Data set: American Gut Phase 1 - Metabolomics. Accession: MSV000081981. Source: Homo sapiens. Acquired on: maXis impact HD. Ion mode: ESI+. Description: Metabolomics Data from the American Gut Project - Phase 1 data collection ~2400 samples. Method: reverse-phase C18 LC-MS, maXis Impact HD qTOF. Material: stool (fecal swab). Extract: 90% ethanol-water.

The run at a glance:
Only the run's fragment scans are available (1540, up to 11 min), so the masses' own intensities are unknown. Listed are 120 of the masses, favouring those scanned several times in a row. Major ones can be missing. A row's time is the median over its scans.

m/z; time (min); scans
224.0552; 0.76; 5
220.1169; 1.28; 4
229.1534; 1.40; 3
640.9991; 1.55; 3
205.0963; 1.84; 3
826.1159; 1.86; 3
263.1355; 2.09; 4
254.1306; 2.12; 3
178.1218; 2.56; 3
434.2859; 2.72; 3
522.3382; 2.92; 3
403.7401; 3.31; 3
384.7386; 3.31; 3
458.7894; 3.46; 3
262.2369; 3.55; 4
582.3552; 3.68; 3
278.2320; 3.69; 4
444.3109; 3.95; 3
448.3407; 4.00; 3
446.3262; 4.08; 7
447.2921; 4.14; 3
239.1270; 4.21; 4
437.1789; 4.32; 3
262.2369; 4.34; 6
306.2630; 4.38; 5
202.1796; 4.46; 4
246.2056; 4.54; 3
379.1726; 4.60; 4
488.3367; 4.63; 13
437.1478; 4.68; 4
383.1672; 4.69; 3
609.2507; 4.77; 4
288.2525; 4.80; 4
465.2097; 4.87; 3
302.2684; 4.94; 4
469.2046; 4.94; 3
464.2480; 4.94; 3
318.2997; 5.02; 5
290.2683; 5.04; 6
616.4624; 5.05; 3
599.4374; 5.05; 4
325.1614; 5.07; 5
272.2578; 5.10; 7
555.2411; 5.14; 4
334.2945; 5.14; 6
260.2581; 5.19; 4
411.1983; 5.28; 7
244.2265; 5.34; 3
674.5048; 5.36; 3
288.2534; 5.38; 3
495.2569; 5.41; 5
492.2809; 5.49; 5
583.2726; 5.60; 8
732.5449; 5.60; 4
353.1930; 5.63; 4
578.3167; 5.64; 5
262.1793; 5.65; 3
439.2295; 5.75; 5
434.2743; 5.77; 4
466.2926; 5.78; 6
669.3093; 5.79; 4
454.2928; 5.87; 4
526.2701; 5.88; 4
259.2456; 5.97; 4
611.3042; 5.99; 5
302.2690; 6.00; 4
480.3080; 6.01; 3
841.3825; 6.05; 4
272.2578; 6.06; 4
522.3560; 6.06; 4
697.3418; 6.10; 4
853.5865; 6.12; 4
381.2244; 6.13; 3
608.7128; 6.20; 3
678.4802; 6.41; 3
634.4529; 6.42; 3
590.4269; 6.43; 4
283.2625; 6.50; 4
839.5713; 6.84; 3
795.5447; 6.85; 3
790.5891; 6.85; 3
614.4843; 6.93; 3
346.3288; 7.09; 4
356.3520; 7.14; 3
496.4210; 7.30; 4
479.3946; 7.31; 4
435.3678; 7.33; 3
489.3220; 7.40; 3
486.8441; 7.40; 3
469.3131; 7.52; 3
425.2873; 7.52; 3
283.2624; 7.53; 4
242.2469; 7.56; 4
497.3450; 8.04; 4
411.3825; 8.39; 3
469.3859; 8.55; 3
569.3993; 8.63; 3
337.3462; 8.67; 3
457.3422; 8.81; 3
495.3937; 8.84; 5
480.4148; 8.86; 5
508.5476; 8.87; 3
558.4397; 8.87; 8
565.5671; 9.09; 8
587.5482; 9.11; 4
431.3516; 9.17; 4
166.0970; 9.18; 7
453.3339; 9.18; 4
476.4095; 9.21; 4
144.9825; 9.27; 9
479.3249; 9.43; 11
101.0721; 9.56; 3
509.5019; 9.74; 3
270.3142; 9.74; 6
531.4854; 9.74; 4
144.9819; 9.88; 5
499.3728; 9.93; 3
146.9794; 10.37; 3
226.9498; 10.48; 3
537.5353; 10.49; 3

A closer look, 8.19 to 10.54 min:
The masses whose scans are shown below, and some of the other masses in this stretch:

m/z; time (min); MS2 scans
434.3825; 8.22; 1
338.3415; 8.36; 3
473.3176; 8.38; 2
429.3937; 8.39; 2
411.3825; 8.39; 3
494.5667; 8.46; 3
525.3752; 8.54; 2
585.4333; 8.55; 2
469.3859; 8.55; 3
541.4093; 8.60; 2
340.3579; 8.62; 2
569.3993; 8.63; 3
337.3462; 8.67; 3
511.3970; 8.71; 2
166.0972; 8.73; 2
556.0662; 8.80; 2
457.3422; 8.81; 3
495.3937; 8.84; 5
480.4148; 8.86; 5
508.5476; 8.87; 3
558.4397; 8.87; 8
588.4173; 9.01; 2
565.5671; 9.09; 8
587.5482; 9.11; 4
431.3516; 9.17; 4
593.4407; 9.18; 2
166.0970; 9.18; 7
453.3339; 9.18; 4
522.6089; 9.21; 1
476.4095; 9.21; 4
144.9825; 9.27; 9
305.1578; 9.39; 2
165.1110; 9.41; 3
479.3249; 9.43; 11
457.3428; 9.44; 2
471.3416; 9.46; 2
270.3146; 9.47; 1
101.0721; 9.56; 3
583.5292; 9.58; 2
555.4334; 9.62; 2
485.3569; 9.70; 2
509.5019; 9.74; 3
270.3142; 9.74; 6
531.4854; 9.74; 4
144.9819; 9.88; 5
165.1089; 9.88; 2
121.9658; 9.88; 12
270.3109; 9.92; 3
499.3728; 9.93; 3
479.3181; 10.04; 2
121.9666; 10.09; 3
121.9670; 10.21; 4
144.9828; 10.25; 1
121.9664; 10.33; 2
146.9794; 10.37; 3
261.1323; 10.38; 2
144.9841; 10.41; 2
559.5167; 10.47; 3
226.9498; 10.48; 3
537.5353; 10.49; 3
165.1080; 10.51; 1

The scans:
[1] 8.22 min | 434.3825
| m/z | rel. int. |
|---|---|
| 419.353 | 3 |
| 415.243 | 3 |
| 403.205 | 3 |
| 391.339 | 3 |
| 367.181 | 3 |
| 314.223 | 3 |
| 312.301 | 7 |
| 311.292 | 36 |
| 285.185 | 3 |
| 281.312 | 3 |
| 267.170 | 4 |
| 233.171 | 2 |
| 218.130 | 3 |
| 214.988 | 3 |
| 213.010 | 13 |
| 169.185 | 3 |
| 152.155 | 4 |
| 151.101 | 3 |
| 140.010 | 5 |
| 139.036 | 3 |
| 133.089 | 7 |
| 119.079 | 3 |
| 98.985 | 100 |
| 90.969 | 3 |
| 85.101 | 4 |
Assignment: Ion C24H52NO5+, likely [M+NH4]+ of C24H48O5; structure open. Much of the strong signal is not assigned to this ion.

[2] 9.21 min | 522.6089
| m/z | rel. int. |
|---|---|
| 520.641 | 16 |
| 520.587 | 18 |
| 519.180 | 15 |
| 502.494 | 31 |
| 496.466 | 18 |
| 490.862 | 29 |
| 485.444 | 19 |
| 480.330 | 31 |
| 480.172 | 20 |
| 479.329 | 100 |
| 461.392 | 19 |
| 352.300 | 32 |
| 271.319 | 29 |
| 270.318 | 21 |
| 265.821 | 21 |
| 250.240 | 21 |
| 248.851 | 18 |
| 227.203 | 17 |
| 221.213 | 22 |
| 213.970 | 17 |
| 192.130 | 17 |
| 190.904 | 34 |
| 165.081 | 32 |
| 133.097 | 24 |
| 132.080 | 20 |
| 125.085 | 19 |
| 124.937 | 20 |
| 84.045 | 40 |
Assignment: By mass alone: 133.097 C5H13N2O2+, 84.045 C4H6NO+. Formula: undetermined. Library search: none.

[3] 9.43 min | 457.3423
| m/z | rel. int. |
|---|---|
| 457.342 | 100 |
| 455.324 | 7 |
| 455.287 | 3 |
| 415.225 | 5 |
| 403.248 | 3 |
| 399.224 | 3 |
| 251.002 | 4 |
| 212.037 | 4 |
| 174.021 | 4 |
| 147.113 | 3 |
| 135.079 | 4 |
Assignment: Tentative composition C28H45N2O3+. This scan alone may not settle the call.

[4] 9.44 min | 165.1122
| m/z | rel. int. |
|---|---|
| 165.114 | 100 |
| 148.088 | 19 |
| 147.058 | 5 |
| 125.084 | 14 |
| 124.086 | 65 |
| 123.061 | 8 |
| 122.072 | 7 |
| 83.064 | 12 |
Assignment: Tentative composition C8H13N4+. This scan alone may not settle the call.

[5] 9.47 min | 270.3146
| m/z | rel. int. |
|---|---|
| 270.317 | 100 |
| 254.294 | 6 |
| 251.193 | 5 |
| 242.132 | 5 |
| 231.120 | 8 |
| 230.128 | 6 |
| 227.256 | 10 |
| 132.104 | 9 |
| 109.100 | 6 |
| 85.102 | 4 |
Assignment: Tentative composition C18H40N+.

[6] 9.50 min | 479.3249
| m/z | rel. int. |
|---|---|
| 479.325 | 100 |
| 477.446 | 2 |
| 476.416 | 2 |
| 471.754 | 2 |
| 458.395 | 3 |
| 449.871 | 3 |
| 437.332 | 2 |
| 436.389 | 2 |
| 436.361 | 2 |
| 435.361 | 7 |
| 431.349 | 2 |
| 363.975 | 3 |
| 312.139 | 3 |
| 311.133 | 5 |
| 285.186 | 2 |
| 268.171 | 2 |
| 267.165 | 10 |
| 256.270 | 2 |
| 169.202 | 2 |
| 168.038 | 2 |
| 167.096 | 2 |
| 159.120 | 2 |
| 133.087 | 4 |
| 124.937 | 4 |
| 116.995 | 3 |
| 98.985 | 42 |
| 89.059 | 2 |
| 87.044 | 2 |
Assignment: Tentative composition C28H44N2NaO3+. This ion alone may not settle the call. Estimated probability 0.70.
Fragment ions: 479.325 C28H44N2NaO3+ precursor | 285.186 C19H25O2+ | 87.044 C4H7O2+

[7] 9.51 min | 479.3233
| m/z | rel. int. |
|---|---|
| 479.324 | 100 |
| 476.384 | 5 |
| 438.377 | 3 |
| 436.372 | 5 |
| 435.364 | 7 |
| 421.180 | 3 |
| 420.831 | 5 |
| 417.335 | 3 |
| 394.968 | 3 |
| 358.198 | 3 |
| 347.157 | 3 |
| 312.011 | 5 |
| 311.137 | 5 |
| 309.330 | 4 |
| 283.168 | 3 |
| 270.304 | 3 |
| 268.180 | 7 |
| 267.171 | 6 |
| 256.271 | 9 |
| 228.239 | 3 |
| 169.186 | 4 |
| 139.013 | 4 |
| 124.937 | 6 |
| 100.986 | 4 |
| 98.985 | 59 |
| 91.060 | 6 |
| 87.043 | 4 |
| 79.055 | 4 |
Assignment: Tentative composition C28H44N2NaO3+. This ion alone may not settle the call. Estimated probability 0.71.
Fragment ions: 479.324 C28H44N2NaO3+ precursor | 311.137 C16H20N2NaO3+ | 139.013 C3H4N2NaO3+ | 79.055 C6H7+

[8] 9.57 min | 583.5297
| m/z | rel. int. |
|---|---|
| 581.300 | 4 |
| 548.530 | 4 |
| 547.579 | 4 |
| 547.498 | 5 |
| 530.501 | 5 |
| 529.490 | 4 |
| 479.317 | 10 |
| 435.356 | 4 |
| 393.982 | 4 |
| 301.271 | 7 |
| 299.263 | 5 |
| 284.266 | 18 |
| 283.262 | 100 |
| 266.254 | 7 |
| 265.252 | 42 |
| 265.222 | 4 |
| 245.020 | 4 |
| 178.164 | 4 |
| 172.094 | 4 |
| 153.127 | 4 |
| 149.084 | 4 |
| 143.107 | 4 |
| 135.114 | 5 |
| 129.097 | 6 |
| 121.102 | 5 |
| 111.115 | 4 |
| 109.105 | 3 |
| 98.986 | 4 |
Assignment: Tentative composition C36H71O5+.

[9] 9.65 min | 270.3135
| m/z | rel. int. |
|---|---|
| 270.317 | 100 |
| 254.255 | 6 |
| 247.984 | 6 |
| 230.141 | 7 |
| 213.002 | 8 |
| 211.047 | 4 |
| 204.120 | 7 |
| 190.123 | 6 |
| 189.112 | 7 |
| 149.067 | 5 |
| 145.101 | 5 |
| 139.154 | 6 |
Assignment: Tentative composition C18H40N+. This scan alone may not settle the call.

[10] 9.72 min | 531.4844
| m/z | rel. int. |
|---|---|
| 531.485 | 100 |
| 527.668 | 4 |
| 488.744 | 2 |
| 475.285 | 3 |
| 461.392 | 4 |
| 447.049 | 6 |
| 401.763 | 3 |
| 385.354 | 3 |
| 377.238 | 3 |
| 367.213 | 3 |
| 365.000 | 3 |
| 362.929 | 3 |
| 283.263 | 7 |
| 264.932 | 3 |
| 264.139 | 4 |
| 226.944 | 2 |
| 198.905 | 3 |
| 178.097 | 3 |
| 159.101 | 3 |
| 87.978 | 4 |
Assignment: Tentative composition C32H64N2NaO2+. This ion alone may not settle the call.

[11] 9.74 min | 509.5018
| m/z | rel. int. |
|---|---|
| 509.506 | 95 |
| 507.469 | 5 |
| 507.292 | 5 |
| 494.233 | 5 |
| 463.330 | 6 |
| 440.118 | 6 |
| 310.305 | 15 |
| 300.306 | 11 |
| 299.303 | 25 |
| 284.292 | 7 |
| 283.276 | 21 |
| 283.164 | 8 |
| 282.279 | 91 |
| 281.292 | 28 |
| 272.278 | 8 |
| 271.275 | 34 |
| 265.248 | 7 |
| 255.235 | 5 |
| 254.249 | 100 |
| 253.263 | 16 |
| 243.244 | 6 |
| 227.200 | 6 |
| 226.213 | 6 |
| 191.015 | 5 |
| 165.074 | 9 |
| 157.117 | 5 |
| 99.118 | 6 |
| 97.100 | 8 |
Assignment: Tentative composition C32H65N2O2+. This scan alone may not settle the call. Estimated probability 0.77.
Fragment ions: 509.506 C32H65N2O2+ precursor | 283.276 C17H35N2O+ | 282.279 C18H36NO+ | 271.275 C16H35N2O+ | 254.249 C16H32NO+ | 253.263 C16H33N2+ | 243.244 C14H31N2O+ | 227.200 C14H27O2+
Possible structures for C32H64N2O2 [M+H]+ (probability): N-[2-(tetradecanoylamino)ethyl]hexadecanamide, CCCCCCCCCCCCCCCC(=O)NCCNC(=O)CCCCCCCCCCCCC: 11% | N-[4-(tetradecanoylamino)butyl]tetradecanamide, CCCCCCCCCCCCCC(=O)NCCCCNC(=O)CCCCCCCCCCCCC: 3% | not listed: 86%

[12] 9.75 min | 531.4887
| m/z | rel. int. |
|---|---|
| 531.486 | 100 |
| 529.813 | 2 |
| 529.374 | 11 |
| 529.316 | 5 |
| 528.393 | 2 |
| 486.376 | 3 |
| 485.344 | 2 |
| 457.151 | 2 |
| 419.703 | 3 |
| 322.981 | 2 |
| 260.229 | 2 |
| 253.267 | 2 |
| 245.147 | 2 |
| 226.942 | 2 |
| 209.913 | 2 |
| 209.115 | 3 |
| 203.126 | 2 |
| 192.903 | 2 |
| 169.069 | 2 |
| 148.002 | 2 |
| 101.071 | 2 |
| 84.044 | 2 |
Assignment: Tentative composition C32H64N2NaO2+. This ion alone may not settle the call.

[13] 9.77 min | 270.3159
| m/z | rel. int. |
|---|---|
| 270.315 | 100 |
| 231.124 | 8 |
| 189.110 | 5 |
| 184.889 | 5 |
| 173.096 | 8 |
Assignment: Tentative composition C18H40N+.

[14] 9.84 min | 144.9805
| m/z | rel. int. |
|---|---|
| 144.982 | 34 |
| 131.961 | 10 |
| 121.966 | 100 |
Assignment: Reads as inorganic or metal-containing ion. Estimated probability 0.80.

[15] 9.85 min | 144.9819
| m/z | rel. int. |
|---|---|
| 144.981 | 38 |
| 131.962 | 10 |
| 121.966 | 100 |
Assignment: Reads as inorganic or metal-containing ion. Estimated probability 0.80.

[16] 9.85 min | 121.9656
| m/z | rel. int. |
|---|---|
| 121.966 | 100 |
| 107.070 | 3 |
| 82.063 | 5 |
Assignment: Reads as inorganic or metal-containing ion. This scan alone may not settle the call. Estimated probability 0.70.

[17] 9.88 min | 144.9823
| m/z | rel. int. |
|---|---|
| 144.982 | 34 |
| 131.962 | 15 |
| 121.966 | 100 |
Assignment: Reads as inorganic or metal-containing ion. Estimated probability 0.80.

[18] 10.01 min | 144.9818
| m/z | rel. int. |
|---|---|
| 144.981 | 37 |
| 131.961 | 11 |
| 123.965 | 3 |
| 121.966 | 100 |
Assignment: Reads as inorganic or metal-containing ion. Estimated probability 0.80.

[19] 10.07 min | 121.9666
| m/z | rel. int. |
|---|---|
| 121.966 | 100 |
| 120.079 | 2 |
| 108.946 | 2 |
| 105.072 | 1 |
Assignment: Reads as inorganic or metal-containing ion. This scan alone may not settle the call. Estimated probability 0.66.

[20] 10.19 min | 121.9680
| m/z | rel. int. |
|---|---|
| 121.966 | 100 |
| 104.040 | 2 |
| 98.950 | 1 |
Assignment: Reads as inorganic or metal-containing ion. This scan alone may not settle the call. Estimated probability 0.66.

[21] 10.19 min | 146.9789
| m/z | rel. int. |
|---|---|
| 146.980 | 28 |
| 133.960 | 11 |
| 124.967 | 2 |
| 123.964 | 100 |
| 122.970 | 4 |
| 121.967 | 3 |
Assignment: Reads as inorganic or metal-containing ion. Estimated probability 0.80.

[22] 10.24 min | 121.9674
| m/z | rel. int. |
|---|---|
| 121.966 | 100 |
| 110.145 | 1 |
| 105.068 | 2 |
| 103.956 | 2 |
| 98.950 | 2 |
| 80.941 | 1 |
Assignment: Reads as inorganic or metal-containing ion. Estimated probability 0.65.

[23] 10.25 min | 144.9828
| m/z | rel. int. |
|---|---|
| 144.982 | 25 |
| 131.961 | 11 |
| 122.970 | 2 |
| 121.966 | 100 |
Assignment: Reads as inorganic or metal-containing ion. Estimated probability 0.80.

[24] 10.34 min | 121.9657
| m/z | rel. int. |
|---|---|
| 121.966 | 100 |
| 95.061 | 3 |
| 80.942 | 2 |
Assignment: Reads as inorganic or metal-containing ion. This scan alone may not settle the call. Estimated probability 0.66.

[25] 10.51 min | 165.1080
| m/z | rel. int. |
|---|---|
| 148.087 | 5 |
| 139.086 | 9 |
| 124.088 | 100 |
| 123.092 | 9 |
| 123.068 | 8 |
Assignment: Formula: undetermined. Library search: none.

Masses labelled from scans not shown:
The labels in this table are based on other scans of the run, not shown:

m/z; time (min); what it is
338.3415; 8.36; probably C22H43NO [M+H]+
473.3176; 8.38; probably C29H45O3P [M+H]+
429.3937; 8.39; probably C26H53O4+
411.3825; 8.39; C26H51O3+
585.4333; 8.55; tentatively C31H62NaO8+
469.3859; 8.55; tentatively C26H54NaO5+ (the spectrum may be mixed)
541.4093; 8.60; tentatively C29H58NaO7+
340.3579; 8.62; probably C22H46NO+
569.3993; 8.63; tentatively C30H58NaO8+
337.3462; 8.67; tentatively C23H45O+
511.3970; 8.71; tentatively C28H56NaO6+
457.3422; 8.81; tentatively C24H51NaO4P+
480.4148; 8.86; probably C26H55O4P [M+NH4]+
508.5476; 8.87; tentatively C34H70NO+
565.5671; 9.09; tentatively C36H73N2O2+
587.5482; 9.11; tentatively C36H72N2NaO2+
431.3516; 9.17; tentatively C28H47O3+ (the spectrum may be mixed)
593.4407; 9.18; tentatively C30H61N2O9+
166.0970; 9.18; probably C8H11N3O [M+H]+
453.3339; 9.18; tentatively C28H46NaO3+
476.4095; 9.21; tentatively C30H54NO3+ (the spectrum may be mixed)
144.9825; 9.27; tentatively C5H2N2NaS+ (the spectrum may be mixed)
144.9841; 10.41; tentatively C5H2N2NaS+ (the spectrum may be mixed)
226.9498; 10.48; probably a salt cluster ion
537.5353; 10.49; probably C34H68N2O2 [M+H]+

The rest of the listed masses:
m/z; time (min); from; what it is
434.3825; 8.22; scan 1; probably C24H48O5 [M+NH4]+ (the spectrum may be mixed)
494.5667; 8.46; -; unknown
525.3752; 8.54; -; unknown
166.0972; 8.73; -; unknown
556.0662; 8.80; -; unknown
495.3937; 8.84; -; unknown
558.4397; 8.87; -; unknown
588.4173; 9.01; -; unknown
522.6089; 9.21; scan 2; unknown
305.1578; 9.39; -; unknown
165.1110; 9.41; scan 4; tentatively C8H13N4+
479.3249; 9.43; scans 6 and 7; tentatively C28H44N2NaO3+
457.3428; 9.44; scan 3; tentatively C28H45N2O3+
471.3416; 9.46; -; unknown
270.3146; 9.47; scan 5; tentatively C18H40N+
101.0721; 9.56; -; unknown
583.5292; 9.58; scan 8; tentatively C36H71O5+
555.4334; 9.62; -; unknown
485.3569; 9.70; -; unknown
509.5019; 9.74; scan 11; tentatively C32H65N2O2+
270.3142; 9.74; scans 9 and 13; tentatively C18H40N+
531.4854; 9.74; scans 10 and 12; tentatively C32H64N2NaO2+
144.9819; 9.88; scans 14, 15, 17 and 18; probably an inorganic or metal-containing ion
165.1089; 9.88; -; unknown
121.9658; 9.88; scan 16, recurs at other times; probably an inorganic or metal-containing ion (perhaps background, or a peak's tail)
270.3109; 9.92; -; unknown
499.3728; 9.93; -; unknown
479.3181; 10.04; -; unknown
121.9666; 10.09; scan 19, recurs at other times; probably an inorganic or metal-containing ion (perhaps background, or a peak's tail)
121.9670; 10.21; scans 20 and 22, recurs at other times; probably an inorganic or metal-containing ion (perhaps background, or a peak's tail)
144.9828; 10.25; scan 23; probably an inorganic or metal-containing ion
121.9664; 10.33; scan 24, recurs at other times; probably an inorganic or metal-containing ion (perhaps background, or a peak's tail)
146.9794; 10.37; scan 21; probably an inorganic or metal-containing ion
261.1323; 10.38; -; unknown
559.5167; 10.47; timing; probably [M+Na]+ of the molecule that gives 537.5353 (C34H68N2O2)
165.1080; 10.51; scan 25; unknown

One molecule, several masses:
- At 10.49 min, 2 masses probably come from one molecule, C34H68N2O2: 537.5353 [M+H]+ and 559.5167 [M+Na]+.